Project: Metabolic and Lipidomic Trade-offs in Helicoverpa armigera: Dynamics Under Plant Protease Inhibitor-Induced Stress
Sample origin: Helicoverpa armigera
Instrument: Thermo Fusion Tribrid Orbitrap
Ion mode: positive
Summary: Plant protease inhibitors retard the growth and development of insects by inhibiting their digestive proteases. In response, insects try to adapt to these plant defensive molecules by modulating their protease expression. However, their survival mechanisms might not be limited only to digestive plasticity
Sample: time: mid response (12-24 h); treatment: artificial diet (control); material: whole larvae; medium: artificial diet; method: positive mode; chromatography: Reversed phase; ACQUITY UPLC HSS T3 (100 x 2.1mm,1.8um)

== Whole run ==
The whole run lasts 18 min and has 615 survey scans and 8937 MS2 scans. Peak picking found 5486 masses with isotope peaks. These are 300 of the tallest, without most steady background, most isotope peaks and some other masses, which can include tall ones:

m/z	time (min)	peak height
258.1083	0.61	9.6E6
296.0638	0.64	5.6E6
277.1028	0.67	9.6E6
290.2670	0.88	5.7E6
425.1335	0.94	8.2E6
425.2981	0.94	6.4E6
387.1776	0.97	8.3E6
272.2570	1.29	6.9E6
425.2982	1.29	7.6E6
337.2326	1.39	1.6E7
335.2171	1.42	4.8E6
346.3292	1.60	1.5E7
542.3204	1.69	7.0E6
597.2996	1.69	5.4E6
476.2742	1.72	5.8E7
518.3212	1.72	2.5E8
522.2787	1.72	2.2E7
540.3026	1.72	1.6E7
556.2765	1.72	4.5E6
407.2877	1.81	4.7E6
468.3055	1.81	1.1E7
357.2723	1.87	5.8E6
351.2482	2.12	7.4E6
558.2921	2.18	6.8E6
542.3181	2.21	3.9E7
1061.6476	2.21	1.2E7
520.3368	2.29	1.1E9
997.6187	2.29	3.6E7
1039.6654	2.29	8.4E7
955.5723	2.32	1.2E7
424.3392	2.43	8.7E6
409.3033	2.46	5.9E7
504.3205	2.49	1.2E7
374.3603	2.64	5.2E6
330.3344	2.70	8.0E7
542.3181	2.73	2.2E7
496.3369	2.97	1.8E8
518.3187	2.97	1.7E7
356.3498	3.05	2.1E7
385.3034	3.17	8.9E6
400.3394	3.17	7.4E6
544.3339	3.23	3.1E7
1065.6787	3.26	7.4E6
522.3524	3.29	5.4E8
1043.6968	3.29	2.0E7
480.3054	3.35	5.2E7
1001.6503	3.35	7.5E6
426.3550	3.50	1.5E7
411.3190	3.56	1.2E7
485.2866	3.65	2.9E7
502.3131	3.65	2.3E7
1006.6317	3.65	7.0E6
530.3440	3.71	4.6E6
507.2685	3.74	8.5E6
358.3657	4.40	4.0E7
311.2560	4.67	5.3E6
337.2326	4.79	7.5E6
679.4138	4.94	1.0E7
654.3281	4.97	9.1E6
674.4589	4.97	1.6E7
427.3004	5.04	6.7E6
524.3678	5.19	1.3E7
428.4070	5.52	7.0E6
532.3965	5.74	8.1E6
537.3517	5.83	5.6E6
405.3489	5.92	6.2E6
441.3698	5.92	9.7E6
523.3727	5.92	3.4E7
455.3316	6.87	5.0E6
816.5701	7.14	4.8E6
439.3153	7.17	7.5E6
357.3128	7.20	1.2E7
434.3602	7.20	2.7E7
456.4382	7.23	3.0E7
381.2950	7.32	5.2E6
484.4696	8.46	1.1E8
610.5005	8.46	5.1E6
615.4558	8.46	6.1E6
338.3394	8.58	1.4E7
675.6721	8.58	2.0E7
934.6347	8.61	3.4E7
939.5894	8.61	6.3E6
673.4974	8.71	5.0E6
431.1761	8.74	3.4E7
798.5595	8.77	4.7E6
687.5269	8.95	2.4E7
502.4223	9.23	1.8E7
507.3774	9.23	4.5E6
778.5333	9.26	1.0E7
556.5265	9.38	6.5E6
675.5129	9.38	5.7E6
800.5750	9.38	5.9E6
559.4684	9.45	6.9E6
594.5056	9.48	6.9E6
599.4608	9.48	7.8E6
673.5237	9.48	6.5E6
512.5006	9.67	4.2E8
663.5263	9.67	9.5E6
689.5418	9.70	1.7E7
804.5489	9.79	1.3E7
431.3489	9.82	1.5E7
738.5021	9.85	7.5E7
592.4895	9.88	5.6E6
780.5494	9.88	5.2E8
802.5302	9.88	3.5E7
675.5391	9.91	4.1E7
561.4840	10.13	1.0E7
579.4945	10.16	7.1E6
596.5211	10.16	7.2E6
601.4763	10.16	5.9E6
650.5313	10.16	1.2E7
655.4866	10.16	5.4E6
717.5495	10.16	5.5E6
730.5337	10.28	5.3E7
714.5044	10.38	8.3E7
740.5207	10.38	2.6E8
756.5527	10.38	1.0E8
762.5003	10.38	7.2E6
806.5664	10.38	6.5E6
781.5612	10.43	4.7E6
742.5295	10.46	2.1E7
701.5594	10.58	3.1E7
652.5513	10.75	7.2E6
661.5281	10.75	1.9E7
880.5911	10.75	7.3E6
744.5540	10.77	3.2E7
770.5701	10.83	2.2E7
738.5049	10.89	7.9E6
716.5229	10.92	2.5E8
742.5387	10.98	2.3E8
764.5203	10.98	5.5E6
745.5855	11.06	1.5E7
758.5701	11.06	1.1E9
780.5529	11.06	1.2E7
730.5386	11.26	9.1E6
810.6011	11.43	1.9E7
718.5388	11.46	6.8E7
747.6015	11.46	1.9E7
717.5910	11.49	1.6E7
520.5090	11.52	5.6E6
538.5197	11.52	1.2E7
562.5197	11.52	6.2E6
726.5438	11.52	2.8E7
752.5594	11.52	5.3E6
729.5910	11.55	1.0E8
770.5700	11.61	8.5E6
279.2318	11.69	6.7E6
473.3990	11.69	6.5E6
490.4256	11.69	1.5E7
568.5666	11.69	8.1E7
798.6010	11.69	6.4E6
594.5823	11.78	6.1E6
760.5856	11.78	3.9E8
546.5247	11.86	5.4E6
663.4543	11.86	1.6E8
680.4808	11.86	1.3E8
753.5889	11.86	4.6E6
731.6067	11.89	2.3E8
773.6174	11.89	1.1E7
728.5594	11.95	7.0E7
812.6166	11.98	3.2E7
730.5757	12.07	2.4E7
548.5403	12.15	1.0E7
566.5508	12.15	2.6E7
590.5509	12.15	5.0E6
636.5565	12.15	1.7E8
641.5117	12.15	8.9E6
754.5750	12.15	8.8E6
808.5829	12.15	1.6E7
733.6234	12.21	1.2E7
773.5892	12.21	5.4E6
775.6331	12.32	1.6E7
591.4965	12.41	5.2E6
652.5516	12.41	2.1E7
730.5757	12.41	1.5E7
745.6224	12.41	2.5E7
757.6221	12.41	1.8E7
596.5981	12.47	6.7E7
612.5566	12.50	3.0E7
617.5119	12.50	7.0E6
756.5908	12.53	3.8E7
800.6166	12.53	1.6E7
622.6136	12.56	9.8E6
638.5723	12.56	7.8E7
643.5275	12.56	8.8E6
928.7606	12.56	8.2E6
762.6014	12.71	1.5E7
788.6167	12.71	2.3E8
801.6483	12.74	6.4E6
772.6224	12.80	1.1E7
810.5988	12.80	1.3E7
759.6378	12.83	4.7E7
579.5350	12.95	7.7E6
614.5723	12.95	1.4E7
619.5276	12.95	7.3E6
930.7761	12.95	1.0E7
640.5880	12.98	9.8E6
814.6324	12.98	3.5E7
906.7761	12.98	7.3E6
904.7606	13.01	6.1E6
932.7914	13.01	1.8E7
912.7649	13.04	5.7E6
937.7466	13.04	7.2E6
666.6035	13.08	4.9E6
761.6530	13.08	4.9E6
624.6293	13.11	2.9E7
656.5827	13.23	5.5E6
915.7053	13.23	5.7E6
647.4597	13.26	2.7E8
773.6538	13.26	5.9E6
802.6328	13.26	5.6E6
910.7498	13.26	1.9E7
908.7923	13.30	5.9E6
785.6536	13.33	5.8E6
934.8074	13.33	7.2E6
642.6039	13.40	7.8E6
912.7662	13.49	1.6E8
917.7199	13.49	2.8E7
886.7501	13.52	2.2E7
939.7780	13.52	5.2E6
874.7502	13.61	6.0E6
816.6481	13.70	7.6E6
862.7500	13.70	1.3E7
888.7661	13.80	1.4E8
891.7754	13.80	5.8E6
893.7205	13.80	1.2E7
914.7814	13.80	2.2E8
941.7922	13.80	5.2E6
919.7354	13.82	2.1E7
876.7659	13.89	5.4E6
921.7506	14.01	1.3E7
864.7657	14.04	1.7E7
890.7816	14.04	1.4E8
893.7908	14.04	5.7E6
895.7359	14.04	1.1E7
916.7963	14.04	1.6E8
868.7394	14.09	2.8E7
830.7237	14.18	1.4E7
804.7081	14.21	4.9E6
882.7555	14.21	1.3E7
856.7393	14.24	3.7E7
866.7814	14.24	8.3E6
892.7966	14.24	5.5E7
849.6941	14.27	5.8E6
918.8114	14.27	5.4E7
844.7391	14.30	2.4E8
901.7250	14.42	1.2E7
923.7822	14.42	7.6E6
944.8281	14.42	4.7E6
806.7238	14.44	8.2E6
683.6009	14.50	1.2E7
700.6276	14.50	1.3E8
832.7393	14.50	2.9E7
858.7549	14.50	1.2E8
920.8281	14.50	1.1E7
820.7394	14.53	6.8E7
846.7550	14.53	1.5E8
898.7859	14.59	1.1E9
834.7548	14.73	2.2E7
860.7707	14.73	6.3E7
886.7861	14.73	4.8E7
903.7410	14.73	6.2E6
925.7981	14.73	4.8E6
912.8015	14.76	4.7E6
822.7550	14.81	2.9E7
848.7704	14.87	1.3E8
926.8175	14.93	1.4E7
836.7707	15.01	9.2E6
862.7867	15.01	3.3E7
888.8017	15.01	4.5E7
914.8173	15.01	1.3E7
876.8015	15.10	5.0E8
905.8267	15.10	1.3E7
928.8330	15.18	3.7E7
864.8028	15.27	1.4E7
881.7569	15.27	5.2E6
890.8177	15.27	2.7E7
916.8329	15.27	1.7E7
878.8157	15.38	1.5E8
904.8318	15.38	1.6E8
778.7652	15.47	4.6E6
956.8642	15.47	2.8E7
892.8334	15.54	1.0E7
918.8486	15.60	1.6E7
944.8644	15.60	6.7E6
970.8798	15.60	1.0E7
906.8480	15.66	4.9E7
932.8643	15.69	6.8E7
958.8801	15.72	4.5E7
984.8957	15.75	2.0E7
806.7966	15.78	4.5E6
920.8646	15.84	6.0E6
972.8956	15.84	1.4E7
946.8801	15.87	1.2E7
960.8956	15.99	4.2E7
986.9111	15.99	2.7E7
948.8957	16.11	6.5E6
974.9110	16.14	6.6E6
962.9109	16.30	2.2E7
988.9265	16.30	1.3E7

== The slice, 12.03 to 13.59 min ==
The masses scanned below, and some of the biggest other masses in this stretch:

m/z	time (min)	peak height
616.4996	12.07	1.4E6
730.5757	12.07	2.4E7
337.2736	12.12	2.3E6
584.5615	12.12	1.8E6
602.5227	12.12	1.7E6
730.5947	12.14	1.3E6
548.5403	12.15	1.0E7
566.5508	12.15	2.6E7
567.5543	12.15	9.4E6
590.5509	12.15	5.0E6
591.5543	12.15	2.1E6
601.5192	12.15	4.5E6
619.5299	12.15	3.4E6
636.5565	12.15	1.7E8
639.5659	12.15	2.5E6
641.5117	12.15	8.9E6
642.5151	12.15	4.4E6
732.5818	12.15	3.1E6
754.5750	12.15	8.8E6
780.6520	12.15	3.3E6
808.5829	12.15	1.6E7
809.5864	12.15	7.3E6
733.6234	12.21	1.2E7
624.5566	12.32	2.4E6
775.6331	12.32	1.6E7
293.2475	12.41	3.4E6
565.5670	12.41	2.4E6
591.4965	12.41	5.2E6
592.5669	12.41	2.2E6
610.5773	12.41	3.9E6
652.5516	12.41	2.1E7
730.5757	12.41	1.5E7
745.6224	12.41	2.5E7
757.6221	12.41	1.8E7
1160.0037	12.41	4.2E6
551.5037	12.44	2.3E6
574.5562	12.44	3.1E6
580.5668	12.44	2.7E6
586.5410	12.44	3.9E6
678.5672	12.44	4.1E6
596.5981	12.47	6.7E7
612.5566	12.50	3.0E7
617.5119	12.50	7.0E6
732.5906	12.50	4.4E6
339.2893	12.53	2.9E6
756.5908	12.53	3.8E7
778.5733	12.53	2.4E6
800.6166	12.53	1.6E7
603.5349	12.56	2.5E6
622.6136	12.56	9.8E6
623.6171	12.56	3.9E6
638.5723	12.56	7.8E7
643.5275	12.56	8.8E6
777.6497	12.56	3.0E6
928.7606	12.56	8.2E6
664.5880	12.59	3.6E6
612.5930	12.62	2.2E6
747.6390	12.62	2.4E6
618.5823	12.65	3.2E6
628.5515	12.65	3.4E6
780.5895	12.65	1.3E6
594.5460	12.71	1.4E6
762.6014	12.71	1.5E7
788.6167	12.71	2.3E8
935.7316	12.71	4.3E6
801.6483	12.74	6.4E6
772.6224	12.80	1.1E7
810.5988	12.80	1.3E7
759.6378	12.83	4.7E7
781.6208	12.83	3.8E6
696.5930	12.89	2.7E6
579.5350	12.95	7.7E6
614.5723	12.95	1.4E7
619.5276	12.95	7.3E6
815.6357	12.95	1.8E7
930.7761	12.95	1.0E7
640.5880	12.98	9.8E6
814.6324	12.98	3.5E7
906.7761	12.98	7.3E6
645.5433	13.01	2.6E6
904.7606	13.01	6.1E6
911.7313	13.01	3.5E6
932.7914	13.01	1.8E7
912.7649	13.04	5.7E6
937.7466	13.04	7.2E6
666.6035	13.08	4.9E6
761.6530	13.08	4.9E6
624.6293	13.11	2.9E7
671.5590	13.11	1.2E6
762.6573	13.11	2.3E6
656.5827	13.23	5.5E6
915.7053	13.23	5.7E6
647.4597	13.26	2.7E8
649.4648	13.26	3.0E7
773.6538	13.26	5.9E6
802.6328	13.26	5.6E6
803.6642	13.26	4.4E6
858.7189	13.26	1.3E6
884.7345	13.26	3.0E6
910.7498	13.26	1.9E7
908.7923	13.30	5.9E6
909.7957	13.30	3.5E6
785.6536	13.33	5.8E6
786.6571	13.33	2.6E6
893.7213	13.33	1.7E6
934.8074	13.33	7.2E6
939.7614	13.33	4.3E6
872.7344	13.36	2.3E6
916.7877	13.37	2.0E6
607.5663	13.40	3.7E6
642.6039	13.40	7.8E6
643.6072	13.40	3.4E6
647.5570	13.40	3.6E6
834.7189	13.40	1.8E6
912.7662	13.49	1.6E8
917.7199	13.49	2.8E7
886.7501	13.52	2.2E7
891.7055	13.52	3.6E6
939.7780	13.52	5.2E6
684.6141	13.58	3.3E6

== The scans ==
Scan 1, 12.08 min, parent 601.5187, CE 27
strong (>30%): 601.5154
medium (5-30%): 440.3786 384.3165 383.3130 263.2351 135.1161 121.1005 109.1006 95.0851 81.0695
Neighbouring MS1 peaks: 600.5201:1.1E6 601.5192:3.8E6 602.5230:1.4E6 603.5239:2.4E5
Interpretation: Ion C39H69O4+, likely [M+H-H2O]+ of C39H70O5; structure open. Estimated probability 0.72.
Fragment ions:
- 81.0695 C6H9+
- 95.0851 C7H11+
- 109.1006 C8H13+
- 121.1005 C9H13+
- 135.1161 C10H15+
- 263.2351 C18H31O+
- 383.3130 C23H43O4+
- 601.5154 C39H69O4+ (precursor)

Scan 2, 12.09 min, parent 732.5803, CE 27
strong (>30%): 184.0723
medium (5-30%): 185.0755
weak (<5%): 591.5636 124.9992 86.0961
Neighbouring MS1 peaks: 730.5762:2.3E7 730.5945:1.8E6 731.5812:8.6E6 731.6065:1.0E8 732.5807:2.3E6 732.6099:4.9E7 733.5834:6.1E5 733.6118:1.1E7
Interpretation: Best ion formula, uncertain: C41H81NO7P+. The selected precursor is its M+2 isotope peak. Estimated probability 0.84. The spectrum may be mixed.

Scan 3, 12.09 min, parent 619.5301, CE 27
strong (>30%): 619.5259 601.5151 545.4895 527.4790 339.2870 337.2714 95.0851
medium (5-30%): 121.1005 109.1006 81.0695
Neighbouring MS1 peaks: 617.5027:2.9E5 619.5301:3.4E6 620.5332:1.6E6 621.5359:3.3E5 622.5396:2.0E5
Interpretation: Appears at about the same time as scan 1, and together they fit one molecule, C39H70O5, as [M+H-H2O]+ there and [M+H]+ here. So this ion is probably C39H71O5+.
Fragment ions:
- 81.0695 C6H9+
- 95.0851 C7H11+
- 109.1006 C8H13+
- 121.1005 C9H13+
- 337.2714 C21H37O3+
- 339.2870 C21H39O3+
- 527.4790 C36H63O2+ (loss of C3H8O3)
- 545.4895 C36H65O3+ (loss of C3H6O2)
- 601.5151 C39H69O4+ (loss of H2O)
- 619.5259 C39H71O5+ (precursor)

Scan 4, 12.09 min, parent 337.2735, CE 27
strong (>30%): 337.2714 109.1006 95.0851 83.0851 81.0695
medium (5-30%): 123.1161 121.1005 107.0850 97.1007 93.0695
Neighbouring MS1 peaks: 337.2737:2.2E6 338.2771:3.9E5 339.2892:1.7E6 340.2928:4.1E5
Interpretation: Ion C21H37O3+, likely [M+H-H2O]+ of C21H38O4; structure open. Estimated probability 0.88.
Fragment ions:
- 81.0695 C6H9+
- 83.0851 C6H11+
- 93.0695 C7H9+
- 95.0851 C7H11+
- 97.1007 C7H13+
- 107.0850 C8H11+
- 109.1006 C8H13+
- 121.1005 C9H13+
- 123.1161 C9H15+
- 337.2714 C21H37O3+ (precursor)

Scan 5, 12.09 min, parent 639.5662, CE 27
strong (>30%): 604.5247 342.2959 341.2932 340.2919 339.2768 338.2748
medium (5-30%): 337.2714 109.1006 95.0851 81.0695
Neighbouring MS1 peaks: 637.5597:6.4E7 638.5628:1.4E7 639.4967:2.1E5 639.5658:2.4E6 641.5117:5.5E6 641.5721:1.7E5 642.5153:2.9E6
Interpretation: Losses from the precursor: H2O + NH3 to 604.5247. By mass alone: 109.1006 C8H13+, 95.0851 C7H11+, 81.0695 C6H9+. No confident formula. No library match.

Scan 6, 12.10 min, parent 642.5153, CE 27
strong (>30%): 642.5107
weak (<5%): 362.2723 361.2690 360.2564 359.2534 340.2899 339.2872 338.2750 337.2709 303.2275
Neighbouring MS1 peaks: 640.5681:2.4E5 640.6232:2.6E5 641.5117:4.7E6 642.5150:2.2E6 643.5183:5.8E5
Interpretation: Best ion formula, uncertain: C39H70NaO5+.

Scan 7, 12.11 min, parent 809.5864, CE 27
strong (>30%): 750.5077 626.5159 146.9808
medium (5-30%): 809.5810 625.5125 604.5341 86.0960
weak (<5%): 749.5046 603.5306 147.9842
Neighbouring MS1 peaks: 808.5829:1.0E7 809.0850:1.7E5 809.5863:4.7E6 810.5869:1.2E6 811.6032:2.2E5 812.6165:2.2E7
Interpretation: A weak lead: PC 36:2, C44H84NO8P, [M+Na]+. The selected precursor is its M+1 isotope peak. Estimated probability 0.67.

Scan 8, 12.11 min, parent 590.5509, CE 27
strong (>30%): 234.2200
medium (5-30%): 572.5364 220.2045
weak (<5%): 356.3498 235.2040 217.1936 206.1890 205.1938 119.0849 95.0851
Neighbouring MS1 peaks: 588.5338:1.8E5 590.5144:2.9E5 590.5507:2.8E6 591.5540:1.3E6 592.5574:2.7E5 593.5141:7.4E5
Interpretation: A weak lead: Cer 38:3;O2, C38H71NO3, [M+H]+. Estimated probability 0.65.
Fragment ions:
- 217.1936 C16H25+
- 220.2045 C15H26N+
- 234.2200 C16H28N+
- 572.5364 C38H70NO2+ (loss of H2O)

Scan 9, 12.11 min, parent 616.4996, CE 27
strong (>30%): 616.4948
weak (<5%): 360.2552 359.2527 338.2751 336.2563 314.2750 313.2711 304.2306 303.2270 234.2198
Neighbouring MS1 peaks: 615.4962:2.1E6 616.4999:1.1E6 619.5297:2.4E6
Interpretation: Ion formula C37H68NaO5+; adduct and structure open. The selected precursor is its M+1 isotope peak.

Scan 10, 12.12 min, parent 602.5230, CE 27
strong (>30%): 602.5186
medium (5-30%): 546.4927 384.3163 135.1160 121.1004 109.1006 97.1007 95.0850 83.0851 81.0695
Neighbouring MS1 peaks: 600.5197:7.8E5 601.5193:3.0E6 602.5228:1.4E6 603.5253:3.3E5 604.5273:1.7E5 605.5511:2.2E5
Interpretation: Best ion formula, uncertain: C39H69O4+.

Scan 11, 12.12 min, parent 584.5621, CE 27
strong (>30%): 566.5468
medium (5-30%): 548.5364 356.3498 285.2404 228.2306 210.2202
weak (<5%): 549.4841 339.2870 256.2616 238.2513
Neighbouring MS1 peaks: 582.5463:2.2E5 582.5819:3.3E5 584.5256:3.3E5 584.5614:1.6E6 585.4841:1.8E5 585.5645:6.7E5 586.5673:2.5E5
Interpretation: Likely the lipid Cer 36:0;O3 (C36H73NO4, [M+H]+). Estimated probability 0.90.
Fragment ions:
- 210.2202 C14H28N+
- 228.2306 C14H30NO+
- 256.2616 C16H34NO+
- 285.2404 C17H33O3+
- 356.3498 C22H46NO2+
- 548.5364 C36H70NO2+ (loss of 2 H2O)
- 566.5468 C36H72NO3+ (loss of H2O)

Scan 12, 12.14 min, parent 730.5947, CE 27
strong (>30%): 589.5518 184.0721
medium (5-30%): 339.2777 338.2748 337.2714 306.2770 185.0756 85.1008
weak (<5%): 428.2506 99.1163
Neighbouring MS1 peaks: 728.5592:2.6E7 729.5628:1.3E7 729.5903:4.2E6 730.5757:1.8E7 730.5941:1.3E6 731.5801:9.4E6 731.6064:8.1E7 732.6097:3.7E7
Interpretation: Likely the lipid SM 36:2;O2 (C41H81N2O6P, [M+H]+). The selected precursor is its M+1 isotope peak. Estimated probability 0.81. The spectrum may be mixed.

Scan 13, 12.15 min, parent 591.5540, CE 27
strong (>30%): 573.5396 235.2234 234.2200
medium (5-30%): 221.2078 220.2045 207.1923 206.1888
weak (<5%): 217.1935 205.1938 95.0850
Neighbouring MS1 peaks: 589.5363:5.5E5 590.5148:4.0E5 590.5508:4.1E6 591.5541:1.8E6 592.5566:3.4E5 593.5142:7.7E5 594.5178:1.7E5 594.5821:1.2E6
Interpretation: Ion formula C38H72NO3+; adduct and structure open. The selected precursor is its M+1 isotope peak.

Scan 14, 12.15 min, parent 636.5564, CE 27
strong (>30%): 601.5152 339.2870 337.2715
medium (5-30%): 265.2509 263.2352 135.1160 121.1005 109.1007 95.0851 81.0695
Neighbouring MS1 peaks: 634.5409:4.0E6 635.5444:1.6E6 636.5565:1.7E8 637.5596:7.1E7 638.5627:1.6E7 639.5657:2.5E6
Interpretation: Appears at about the same time as scan 1, and the two masses fit one molecule, C39H70O5, as [M+H-H2O]+ there and [M+NH4]+ here. Fragments are those of a diacylglycerol. Mass fits DG 18:1_18:2, C39H70O5, as [M+NH4]+. Double-bond positions are not determined.
Fragment ions:
- 81.0695 C6H9+
- 95.0851 C7H11+
- 109.1007 C8H13+
- 121.1005 C9H13+
- 135.1160 C10H15+
- 263.2352 C18H31O+
- 265.2509 C18H33O+
- 337.2715 C21H37O3+
- 339.2870 C21H39O3+
- 601.5152 C39H69O4+ (loss of H2O + NH3)

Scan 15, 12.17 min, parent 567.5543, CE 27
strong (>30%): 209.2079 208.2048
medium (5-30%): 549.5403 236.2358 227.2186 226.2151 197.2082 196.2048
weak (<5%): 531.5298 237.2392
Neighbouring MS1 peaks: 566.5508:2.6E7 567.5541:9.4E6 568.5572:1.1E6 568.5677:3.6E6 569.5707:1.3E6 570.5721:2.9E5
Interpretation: A weak lead: Cer 36:1;O2, C36H71NO3, [M+H]+. The selected precursor is its M+1 isotope peak. Estimated probability 0.60.

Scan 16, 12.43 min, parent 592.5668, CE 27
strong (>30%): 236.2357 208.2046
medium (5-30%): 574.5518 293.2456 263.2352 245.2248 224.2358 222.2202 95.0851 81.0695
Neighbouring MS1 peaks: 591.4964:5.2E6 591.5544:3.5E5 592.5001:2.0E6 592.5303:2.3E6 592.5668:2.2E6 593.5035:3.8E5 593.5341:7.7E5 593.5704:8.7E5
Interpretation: A weak lead: Cer 38:2;O2, C38H73NO3, [M+H]+. Estimated probability 0.66. The spectrum may be mixed.
Fragment ions:
- 81.0695 C6H9+
- 95.0851 C7H11+
- 208.2046 C14H26N+
- 222.2202 C15H28N+
- 224.2358 C15H30N+
- 236.2357 C16H30N+
- 245.2248 C18H29+
- 263.2352 C18H31O+
- 293.2456 C19H33O2+
- 574.5518 C38H72NO2+ (loss of H2O)

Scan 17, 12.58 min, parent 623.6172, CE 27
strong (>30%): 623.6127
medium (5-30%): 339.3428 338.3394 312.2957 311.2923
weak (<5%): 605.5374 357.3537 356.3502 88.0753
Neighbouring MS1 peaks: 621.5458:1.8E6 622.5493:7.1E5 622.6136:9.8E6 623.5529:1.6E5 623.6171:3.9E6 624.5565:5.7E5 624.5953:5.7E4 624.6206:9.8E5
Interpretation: Ion formula C40H80NO3+; adduct and structure open. The selected precursor is its M+1 isotope peak.

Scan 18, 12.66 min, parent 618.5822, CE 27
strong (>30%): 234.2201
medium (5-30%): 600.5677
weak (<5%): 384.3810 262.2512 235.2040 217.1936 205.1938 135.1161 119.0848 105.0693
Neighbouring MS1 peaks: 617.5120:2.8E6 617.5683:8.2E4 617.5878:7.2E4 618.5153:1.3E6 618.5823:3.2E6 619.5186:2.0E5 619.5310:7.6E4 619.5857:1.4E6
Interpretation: Ion formula C40H76NO3+; adduct and structure open. Estimated probability 1.00.
Fragment ions:
- 217.1936 C16H25+
- 234.2201 C16H28N+
- 600.5677 C40H74NO2+ (loss of H2O)

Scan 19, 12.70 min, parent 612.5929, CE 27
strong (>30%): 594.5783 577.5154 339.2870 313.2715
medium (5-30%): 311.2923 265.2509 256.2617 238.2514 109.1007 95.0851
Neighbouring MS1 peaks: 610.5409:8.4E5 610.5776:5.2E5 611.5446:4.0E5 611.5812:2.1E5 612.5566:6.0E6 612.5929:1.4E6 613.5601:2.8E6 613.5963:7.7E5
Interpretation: Ion formula C38H78NO4+; adduct and structure open. Estimated probability 0.97.
Fragment ions:
- 95.0851 C7H11+
- 109.1007 C8H13+
- 238.2514 C16H32N+
- 256.2617 C16H34NO+
- 265.2509 C18H33O+
- 311.2923 C20H39O2+
- 313.2715 C19H37O3+
- 594.5783 C38H76NO3+ (loss of H2O)

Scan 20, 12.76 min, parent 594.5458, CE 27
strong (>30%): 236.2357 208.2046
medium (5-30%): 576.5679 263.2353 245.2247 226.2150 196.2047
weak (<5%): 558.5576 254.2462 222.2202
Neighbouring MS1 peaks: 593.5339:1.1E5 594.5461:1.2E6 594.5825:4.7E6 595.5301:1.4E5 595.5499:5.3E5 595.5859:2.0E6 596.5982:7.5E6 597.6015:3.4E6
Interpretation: Ion formula C37H72NO4+; adduct and structure open. Estimated probability 0.99.
Fragment ions:
- 196.2047 C13H26N+
- 208.2046 C14H26N+
- 222.2202 C15H28N+
- 226.2150 C14H28NO+
- 236.2357 C16H30N+
- 245.2247 C18H29+
- 254.2462 C16H32NO+
- 263.2353 C18H31O+

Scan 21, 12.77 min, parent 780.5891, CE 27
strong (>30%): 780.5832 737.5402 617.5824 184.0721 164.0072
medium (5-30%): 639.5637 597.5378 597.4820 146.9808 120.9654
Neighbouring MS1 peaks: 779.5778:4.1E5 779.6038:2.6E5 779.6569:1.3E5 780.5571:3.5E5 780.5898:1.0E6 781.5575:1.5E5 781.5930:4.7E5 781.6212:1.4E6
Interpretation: Best ion formula, uncertain: C43H84NNaO7P+. Another ion of the same compound would help confirm this. Estimated probability 0.83.
Fragment ions:
- 146.9808 C2H5NaO4P+
- 164.0072 C2H8NNaO4P+
- 639.5637 C41H76NaO3+ (loss of C2H8NO4P)
- 737.5402 C41H79NaO7P+ (loss of C2H5N)
- 780.5832 C43H84NNaO7P+ (precursor)

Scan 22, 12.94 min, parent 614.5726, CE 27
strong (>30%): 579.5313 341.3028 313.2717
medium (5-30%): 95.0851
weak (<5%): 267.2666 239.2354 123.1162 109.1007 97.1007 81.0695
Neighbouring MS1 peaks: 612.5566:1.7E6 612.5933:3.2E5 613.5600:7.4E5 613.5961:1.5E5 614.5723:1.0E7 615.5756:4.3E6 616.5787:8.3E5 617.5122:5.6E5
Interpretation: DG 16:0_18:0, C37H72O5, [M+NH4]+; diacylglycerol by its class-specific fragments.
Fragment ions:
- 95.0851 C7H11+
- 109.1007 C8H13+
- 239.2354 C16H31O+
- 313.2717 C19H37O3+
- 341.3028 C21H41O3+
- 579.5313 C37H71O4+ (loss of H2O + NH3)

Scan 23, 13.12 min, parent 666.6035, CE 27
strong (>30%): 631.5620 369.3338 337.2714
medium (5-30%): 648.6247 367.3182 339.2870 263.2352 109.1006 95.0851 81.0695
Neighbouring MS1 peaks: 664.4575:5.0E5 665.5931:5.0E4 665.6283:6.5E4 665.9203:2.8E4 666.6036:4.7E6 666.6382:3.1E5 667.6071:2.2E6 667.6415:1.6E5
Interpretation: Lipid: DG 18:2_20:0 (C41H76O5, [M+NH4]+).
Fragment ions:
- 81.0695 C6H9+
- 95.0851 C7H11+
- 109.1006 C8H13+
- 263.2352 C18H31O+
- 337.2714 C21H37O3+
- 339.2870 C21H39O3+
- 367.3182 C23H43O3+
- 369.3338 C23H45O3+
- 631.5620 C41H75O4+ (loss of H2O + NH3)

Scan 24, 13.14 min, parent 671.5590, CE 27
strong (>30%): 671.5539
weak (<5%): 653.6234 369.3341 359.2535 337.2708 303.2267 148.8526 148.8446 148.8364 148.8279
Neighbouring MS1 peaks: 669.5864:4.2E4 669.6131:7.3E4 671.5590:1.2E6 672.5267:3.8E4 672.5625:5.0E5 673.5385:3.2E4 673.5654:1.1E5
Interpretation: Comes out with scan 23, and the two masses fit one molecule, C41H76O5, as [M+NH4]+ there and [M+Na]+ here. The ion is then C41H76NaO5+.
Fragment ions:
- 303.2267 C18H32NaO2+
- 369.3341 C23H45O3+
- 671.5539 C41H76NaO5+ (precursor)

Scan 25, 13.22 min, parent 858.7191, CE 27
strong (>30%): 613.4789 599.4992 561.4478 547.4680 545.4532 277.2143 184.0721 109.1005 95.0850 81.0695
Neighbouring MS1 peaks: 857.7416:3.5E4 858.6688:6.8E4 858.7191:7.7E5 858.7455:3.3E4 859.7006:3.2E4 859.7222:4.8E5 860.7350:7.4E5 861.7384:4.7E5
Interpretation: By mass alone: 109.1005 C8H13+, 95.0850 C7H11+, 81.0695 C6H9+. No confident formula. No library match.

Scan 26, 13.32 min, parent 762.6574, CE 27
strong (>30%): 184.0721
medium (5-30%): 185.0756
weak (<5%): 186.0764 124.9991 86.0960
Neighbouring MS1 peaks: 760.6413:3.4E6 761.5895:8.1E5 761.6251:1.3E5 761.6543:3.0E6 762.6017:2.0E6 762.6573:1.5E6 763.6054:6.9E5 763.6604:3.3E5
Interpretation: Likely the lipid SM 38:0;O2 (C43H89N2O6P, [M+H]+). The selected precursor is its M+1 isotope peak. Estimated probability 0.82. The spectrum may be mixed.

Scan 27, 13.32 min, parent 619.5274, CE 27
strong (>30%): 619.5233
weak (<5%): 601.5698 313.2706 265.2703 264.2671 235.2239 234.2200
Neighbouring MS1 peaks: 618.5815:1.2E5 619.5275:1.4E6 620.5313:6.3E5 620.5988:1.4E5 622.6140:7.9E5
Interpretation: This mass peaks at the same time as that of scan 22, and together they fit one molecule, C37H72O5, as [M+NH4]+ there and [M+Na]+ here. That would make the ion C37H72NaO5+.

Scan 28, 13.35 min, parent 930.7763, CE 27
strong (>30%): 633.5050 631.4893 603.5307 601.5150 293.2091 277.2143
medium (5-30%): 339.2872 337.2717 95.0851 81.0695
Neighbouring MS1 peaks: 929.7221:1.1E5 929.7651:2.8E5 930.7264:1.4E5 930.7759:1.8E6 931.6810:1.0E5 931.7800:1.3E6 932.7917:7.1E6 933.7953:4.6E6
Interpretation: Best ion formula, uncertain: C57H104NO8+.
Fragment ions:
- 81.0695 C6H9+
- 95.0851 C7H11+
- 277.2143 C18H29O2+
- 293.2091 C18H29O3+
- 337.2717 C21H37O3+
- 339.2872 C21H39O3+
- 601.5150 C39H69O4+
- 603.5307 C39H71O4+
- 631.4893 C39H67O6+
- 633.5050 C39H69O6+

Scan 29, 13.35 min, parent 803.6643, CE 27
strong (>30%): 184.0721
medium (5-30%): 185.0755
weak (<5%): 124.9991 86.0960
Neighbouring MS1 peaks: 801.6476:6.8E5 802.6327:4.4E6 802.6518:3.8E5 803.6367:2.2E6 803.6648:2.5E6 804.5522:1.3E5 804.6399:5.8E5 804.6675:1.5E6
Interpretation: Best ion formula, uncertain: C45H92N2O7P+. Estimated probability 0.72.
Fragment ions:
- 184.0721 C5H15NO4P+

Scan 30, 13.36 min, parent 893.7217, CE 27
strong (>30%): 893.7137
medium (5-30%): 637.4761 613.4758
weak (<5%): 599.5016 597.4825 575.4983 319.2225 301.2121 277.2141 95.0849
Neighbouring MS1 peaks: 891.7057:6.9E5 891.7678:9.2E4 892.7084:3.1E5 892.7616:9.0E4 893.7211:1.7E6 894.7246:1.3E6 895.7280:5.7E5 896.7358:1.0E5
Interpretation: Best ion formula, uncertain: C55H98NaO7+.
Fragment ions:
- 95.0849 C7H11+
- 301.2121 C18H30NaO2+
- 319.2225 C18H32NaO3+
- 637.4761 C39H66NaO5+
- 893.7137 C55H98NaO7+ (precursor)

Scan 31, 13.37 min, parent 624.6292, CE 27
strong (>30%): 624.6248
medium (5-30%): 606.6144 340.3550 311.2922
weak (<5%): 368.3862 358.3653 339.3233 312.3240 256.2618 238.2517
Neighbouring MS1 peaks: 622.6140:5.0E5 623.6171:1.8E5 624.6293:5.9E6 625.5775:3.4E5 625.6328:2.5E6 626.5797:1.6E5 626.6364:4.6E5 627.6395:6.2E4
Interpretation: Ion C40H82NO3+, likely [M+H]+ of C40H81NO3; structure open. Estimated probability 0.95.
Fragment ions:
- 238.2517 C16H32N+
- 256.2618 C16H34NO+
- 311.2922 C20H39O2+
- 312.3240 C20H42NO+
- 340.3550 C22H46NO+
- 358.3653 C22H48NO2+
- 368.3862 C24H50NO+
- 606.6144 C40H80NO2+ (loss of H2O)
- 624.6248 C40H82NO3+ (precursor)

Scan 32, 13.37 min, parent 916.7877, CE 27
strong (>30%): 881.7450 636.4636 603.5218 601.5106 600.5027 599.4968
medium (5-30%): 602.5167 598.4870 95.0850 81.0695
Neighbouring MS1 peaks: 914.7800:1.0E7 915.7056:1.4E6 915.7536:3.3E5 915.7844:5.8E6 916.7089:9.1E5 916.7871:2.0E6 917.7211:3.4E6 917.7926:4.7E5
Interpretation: Ion formula C57H104NO7+; adduct and structure open. Estimated probability 0.96. Likely class: Glycerolipids. The selected precursor is its M+2 isotope peak.

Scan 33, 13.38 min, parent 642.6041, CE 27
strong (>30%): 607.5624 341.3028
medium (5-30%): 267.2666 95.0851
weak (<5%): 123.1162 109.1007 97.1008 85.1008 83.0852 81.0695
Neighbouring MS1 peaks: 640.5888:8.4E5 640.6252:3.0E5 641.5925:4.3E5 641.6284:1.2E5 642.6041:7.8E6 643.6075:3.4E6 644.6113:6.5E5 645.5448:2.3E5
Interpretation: The fragments point to diacylglycerol: DG 18:0_18:0, C39H76O5, [M+NH4]+.
Fragment ions:
- 95.0851 C7H11+
- 97.1008 C7H13+
- 267.2666 C18H35O+
- 341.3028 C21H41O3+
- 607.5624 C39H75O4+ (loss of H2O + NH3)

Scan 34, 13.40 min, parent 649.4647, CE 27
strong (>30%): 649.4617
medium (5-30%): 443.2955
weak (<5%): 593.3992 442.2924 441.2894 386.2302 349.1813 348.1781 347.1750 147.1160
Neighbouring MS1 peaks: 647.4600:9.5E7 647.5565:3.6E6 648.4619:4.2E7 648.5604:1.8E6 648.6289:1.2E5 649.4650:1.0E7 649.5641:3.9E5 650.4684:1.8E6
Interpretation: Best ion formula, uncertain: C42H64O3P+. The selected precursor is its M+2 isotope peak.

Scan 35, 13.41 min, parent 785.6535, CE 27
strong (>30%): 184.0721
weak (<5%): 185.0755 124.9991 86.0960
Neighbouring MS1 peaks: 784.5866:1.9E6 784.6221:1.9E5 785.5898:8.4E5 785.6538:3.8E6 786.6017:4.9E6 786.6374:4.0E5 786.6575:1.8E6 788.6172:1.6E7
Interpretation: Likely the lipid SM 40:2;O2 (C45H89N2O6P, [M+H]+). Estimated probability 0.89.
Fragment ions:
- 184.0721 C5H15NO4P+

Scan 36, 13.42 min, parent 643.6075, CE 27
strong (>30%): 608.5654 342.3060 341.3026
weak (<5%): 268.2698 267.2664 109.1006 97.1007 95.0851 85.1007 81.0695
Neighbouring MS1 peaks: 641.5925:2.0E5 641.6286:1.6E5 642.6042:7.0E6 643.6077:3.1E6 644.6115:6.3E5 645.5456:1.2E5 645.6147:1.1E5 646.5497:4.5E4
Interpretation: Ion formula C39H80NO5+; adduct and structure open. The selected precursor is its M+1 isotope peak.

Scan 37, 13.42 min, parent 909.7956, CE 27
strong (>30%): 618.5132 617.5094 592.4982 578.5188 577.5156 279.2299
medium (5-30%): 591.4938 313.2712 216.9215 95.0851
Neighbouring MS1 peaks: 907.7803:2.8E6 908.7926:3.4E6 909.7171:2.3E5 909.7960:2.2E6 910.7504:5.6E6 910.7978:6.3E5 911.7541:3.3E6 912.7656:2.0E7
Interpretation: Ion formula C55H106NO8+; adduct and structure open. The selected precursor is its M+1 isotope peak.

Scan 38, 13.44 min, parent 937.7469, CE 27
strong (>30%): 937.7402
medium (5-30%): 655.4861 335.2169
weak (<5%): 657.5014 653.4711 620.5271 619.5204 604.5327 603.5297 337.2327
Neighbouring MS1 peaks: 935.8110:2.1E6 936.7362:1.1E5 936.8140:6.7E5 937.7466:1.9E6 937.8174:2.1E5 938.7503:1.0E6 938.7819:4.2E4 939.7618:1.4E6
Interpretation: Best ion formula, uncertain: C57H102NaO8+.
Fragment ions:
- 335.2169 C18H32NaO4+
- 337.2327 C18H34NaO4+
- 619.5204 C37H72NaO5+
- 653.4711 C39H66NaO6+
- 937.7402 C57H102NaO8+ (precursor)

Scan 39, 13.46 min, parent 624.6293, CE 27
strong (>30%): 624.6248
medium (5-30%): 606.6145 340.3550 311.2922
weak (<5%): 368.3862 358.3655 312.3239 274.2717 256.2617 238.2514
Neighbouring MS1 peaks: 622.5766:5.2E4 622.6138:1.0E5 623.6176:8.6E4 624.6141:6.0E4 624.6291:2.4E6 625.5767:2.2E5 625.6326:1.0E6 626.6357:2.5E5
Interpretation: Ion C40H82NO3+, likely [M+H]+ of C40H81NO3; structure open. Estimated probability 0.96.
Fragment ions:
- 256.2617 C16H34NO+
- 311.2922 C20H39O2+
- 340.3550 C22H46NO+
- 606.6145 C40H80NO2+ (loss of H2O)
- 624.6248 C40H82NO3+ (precursor)

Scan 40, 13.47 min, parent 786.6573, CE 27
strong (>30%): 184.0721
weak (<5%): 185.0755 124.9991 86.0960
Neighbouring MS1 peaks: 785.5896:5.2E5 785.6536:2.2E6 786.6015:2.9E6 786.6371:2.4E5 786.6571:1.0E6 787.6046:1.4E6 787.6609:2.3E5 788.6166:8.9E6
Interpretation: Likely the lipid SM 40:2;O2 (C45H89N2O6P, [M+H]+). The selected precursor is its M+1 isotope peak. Estimated probability 0.83. The spectrum may be mixed.

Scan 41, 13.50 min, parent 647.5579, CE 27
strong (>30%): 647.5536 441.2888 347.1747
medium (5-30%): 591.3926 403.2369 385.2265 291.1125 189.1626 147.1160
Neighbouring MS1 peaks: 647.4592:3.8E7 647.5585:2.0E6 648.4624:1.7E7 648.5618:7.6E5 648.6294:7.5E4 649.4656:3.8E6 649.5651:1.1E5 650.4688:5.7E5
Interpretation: Appears at about the same time as scan 33, and together they fit one molecule, C39H76O5, as [M+NH4]+ there and [M+Na]+ here. So this ion is probably C39H76NaO5+.

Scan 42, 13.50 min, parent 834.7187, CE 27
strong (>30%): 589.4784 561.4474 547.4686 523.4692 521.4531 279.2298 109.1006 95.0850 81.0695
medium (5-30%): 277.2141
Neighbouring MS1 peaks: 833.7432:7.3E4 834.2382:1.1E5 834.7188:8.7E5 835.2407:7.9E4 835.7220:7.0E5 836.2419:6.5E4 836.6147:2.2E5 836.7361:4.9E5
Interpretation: Best ion formula, uncertain: C51H96NO7+.
Fragment ions:
- 81.0695 C6H9+
- 95.0850 C7H11+
- 109.1006 C8H13+
- 277.2141 C18H29O2+
- 279.2298 C18H31O2+
- 521.4531 C33H61O4+
- 523.4692 C33H63O4+
- 547.4686 C35H63O4+
- 561.4474 C35H61O5+
- 589.4784 C37H65O5+

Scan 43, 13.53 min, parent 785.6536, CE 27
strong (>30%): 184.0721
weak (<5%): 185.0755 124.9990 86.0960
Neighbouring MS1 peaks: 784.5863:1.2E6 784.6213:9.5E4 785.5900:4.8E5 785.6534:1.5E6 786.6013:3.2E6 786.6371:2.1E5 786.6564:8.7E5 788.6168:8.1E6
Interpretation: Likely the lipid SM 40:2;O2 (C45H89N2O6P, [M+H]+). Estimated probability 0.89.
Fragment ions:
- 184.0721 C5H15NO4P+

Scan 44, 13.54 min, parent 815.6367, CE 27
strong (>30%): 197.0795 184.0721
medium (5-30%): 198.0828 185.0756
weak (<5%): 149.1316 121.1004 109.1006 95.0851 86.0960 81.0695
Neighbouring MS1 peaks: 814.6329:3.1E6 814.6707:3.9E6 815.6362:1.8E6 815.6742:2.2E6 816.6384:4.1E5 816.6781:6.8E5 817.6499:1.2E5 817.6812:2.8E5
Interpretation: Likely the lipid PC 38:2 (C46H88NO8P, [M+H]+). The selected precursor is its M+1 isotope peak. Estimated probability 0.87. The spectrum may be mixed.

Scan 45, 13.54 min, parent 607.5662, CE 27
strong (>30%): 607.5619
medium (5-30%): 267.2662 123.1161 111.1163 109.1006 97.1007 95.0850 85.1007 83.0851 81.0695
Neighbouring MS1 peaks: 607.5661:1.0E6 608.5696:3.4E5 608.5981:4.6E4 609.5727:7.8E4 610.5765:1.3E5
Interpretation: Appears at about the same time as scan 33, and together they fit one molecule, C39H76O5, as [M+NH4]+ there and [M+H-H2O]+ here. The ion is then C39H75O4+.
Fragment ions:
- 81.0695 C6H9+
- 83.0851 C6H11+
- 85.1007 C6H13+
- 95.0850 C7H11+
- 97.1007 C7H13+
- 109.1006 C8H13+
- 111.1163 C8H15+
- 123.1161 C9H15+
- 267.2662 C18H35O+
- 607.5619 C39H75O4+ (precursor)

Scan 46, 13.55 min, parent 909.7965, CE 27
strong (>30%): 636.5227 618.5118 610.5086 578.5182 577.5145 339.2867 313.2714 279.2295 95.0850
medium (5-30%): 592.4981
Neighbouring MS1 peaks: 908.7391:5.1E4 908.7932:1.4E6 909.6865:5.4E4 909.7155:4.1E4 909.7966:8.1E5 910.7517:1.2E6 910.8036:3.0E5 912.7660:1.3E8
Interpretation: Ion formula C55H106NO8+; adduct and structure open. Estimated probability 0.97. Likely class: Glycerolipids. The selected precursor is its M+1 isotope peak.

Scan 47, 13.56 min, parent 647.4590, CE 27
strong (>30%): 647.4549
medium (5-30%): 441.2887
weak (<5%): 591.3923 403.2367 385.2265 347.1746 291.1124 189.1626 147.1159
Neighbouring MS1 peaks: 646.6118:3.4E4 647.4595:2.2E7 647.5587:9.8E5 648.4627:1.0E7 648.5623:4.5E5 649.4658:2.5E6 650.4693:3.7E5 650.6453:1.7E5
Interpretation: Losses from the precursor: C4H8 to 591.3923. By mass alone: 147.1159 C11H15+. Ranked ion formulas (unconfirmed): C42H64O3P+, score 0.36. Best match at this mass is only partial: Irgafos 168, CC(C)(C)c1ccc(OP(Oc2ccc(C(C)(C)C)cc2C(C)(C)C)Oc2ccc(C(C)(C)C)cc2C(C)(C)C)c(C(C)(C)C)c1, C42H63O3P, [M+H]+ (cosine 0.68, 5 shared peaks).

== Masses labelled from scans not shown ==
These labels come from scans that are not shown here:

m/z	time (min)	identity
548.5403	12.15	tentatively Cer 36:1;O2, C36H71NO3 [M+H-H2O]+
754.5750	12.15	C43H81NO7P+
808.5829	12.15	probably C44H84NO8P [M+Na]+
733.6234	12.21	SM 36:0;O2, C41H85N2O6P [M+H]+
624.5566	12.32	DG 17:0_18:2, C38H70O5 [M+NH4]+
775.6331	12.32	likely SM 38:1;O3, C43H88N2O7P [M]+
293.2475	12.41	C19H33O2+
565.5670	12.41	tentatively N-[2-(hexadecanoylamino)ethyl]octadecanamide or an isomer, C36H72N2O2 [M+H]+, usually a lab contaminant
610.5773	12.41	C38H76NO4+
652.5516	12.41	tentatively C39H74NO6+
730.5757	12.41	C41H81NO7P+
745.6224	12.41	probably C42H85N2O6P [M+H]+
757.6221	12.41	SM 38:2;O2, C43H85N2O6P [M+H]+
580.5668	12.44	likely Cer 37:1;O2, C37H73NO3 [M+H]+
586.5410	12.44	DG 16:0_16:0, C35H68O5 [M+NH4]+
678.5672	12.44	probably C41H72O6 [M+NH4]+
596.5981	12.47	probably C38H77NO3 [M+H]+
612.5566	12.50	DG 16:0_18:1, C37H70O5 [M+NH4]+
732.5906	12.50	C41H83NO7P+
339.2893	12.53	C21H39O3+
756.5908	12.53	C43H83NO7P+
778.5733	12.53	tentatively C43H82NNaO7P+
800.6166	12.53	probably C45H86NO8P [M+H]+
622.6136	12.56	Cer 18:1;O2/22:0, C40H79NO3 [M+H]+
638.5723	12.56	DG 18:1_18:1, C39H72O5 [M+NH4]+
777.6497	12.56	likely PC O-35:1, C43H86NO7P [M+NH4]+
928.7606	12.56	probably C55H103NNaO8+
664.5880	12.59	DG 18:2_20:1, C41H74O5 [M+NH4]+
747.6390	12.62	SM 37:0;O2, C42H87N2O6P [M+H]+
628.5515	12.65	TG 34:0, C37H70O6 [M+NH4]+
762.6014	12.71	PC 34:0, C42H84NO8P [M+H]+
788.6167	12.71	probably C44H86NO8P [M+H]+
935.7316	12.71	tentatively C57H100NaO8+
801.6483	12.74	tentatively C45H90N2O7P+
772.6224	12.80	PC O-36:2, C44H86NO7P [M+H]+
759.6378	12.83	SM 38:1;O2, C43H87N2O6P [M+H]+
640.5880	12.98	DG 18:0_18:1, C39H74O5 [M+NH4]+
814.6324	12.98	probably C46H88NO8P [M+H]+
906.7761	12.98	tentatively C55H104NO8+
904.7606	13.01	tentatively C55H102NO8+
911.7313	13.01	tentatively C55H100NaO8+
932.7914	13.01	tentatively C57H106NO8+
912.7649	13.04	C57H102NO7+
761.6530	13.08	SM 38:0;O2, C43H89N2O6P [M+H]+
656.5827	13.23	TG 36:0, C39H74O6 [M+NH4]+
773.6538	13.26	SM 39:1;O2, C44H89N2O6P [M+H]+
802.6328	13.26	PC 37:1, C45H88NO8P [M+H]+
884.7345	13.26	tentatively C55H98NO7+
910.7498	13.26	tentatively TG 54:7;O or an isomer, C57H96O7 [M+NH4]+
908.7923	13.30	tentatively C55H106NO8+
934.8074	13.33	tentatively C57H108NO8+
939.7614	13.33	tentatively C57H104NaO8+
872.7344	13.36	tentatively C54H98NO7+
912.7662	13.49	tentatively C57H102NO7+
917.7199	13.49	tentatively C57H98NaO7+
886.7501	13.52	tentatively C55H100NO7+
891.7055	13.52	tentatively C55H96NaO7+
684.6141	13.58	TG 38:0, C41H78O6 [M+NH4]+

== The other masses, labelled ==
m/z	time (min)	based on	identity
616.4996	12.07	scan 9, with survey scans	probably an isotope peak of 615.4962
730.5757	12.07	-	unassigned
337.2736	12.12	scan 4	probably C21H38O4 [M+H-H2O]+
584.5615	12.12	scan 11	likely Cer 36:0;O3, C36H73NO4 [M+H]+
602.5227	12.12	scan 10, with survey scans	probably an isotope peak of 601.5192
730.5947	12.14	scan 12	perhaps an isotope peak of C41H82N2O6P+
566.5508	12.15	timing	probably [M+H]+ of the molecule that gives 548.5403 (tentatively Cer 36:1;O2)
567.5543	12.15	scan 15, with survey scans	probably an isotope peak of 566.5508
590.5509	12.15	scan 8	tentatively Cer 38:3;O2, C38H71NO3 [M+H]+
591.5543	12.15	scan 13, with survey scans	probably an isotope peak of 590.5509
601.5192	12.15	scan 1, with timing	probably [M+H-H2O]+ of the molecule that gives 636.5565 (DG 18:1_18:2)
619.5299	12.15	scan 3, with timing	probably [M+H]+ of the molecule that gives 636.5565 (DG 18:1_18:2)
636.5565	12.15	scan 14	DG 18:1_18:2, C39H70O5 [M+NH4]+
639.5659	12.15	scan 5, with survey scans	probably an isotope peak of 636.5565
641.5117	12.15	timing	probably [M+Na]+ of the molecule that gives 636.5565 (DG 18:1_18:2)
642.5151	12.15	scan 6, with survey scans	probably an isotope peak of 641.5117
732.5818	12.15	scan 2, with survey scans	probably an isotope peak of 730.5757
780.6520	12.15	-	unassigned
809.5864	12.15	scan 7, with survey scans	probably an isotope peak of 808.5829
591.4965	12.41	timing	probably [M+Na]+ of the molecule that gives 586.5410 (DG 16:0_16:0)
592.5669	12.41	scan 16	tentatively Cer 38:2;O2, C38H73NO3 [M+H]+ (the spectrum may be mixed)
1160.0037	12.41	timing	probably [2M+Na]+ of the molecule that gives 586.5410 (DG 16:0_16:0)
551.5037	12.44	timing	probably [M+H-H2O]+ of the molecule that gives 586.5410 (DG 16:0_16:0)
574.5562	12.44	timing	probably [M+H-H2O]+ of the molecule that gives 592.5669 (tentatively Cer 38:2;O2)
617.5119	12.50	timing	probably [M+Na]+ of the molecule that gives 612.5566 (DG 16:0_18:1)
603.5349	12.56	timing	probably [M+H-H2O]+ of the molecule that gives 638.5723 (DG 18:1_18:1)
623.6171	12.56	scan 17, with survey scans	probably an isotope peak of 622.6136
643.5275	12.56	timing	probably [M+Na]+ of the molecule that gives 638.5723 (DG 18:1_18:1)
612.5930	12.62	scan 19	C38H78NO4+
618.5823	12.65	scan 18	C40H76NO3+
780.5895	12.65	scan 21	tentatively C43H84NNaO7P+
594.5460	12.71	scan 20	C37H72NO4+
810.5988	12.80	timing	probably [M+Na]+ of the molecule that gives 788.6167 (C44H86NO8P)
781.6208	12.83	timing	probably [M+Na]+ of the molecule that gives 759.6378 (SM 38:1;O2)
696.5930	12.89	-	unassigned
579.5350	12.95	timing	probably [M+H-H2O]+ of the molecule that gives 614.5723 (DG 16:0_18:0)
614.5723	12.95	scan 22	DG 16:0_18:0, C37H72O5 [M+NH4]+
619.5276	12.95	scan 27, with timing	probably [M+Na]+ of the molecule that gives 614.5723 (DG 16:0_18:0)
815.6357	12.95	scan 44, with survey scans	probably an isotope peak of 814.6324
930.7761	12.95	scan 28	tentatively C57H104NO8+
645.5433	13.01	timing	probably [M+Na]+ of the molecule that gives 640.5880 (DG 18:0_18:1)
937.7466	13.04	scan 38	tentatively C57H102NaO8+
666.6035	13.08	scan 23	DG 18:2_20:0, C41H76O5 [M+NH4]+
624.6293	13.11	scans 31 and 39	probably C40H81NO3 [M+H]+
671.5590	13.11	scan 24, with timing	probably [M+Na]+ of the molecule that gives 666.6035 (DG 18:2_20:0)
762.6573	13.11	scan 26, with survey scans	probably an isotope peak of 761.6530
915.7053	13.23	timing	probably [M+Na]+ of the molecule that gives 910.7498 (tentatively TG 54:7;O or an isomer)
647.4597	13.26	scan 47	unassigned
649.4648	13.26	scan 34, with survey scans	probably an isotope peak of 647.4597
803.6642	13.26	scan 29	tentatively C45H92N2O7P+
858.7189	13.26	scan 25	unassigned
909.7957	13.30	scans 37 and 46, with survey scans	probably an isotope peak of 908.7923
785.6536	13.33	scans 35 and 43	likely SM 40:2;O2, C45H89N2O6P [M+H]+
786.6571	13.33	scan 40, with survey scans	probably an isotope peak of 785.6536
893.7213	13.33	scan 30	tentatively C55H98NaO7+
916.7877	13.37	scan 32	perhaps an isotope peak of C57H104NO7+
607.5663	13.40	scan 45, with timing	probably [M+H-H2O]+ of the molecule that gives 642.6039 (DG 18:0_18:0)
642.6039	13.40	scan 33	DG 18:0_18:0, C39H76O5 [M+NH4]+
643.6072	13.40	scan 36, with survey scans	probably an isotope peak of 642.6039
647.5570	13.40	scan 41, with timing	probably [M+Na]+ of the molecule that gives 642.6039 (DG 18:0_18:0)
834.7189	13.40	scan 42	tentatively C51H96NO7+
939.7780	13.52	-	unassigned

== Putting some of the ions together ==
- At 12.15 min, 4 masses probably come from one molecule, DG 18:1_18:2 (C39H70O5): 636.5565 [M+NH4]+, 619.5299 [M+H]+, 641.5117 [M+Na]+ and 601.5192 [M+H-H2O]+.
- At 12.15 min, 2 masses probably come from one molecule, tentatively Cer 36:1;O2 (C36H71NO3): 548.5403 [M+H-H2O]+ and 566.5508 [M+H]+.
- At 12.41 min, 2 masses probably come from one molecule, tentatively Cer 38:2;O2 (C38H73NO3): 592.5669 [M+H]+ and 574.5562 [M+H-H2O]+.
- At 12.44 min, 4 masses probably come from one molecule, DG 16:0_16:0 (C35H68O5): 586.5410 [M+NH4]+, 591.4965 [M+Na]+, 551.5037 [M+H-H2O]+ and 1160.0037 [2M+Na]+.
- At 12.50 min, 2 masses probably come from one molecule, DG 16:0_18:1 (C37H70O5): 612.5566 [M+NH4]+ and 617.5119 [M+Na]+.
- At 12.56 min, 3 masses probably come from one molecule, DG 18:1_18:1 (C39H72O5): 638.5723 [M+NH4]+, 643.5275 [M+Na]+ and 603.5349 [M+H-H2O]+.
- At 12.71 min, 2 masses probably come from one molecule, C44H86NO8P: 788.6167 [M+H]+ and 810.5988 [M+Na]+.
- At 12.83 min, 2 masses probably come from one molecule, SM 38:1;O2 (C43H87N2O6P): 759.6378 [M+H]+ and 781.6208 [M+Na]+.
- At 12.95 min, 3 masses probably come from one molecule, DG 16:0_18:0 (C37H72O5): 614.5723 [M+NH4]+, 619.5276 [M+Na]+ and 579.5350 [M+H-H2O]+.
- At 12.98 min, 2 masses probably come from one molecule, DG 18:0_18:1 (C39H74O5): 640.5880 [M+NH4]+ and 645.5433 [M+Na]+.
- At 13.08 min, 2 masses probably come from one molecule, DG 18:2_20:0 (C41H76O5): 666.6035 [M+NH4]+ and 671.5590 [M+Na]+.
- At 13.26 min, 2 masses probably come from one molecule, tentatively TG 54:7;O or an isomer (C57H96O7): 910.7498 [M+NH4]+ and 915.7053 [M+Na]+.
- At 13.40 min, 3 masses probably come from one molecule, DG 18:0_18:0 (C39H76O5): 642.6039 [M+NH4]+, 647.5570 [M+Na]+ and 607.5663 [M+H-H2O]+.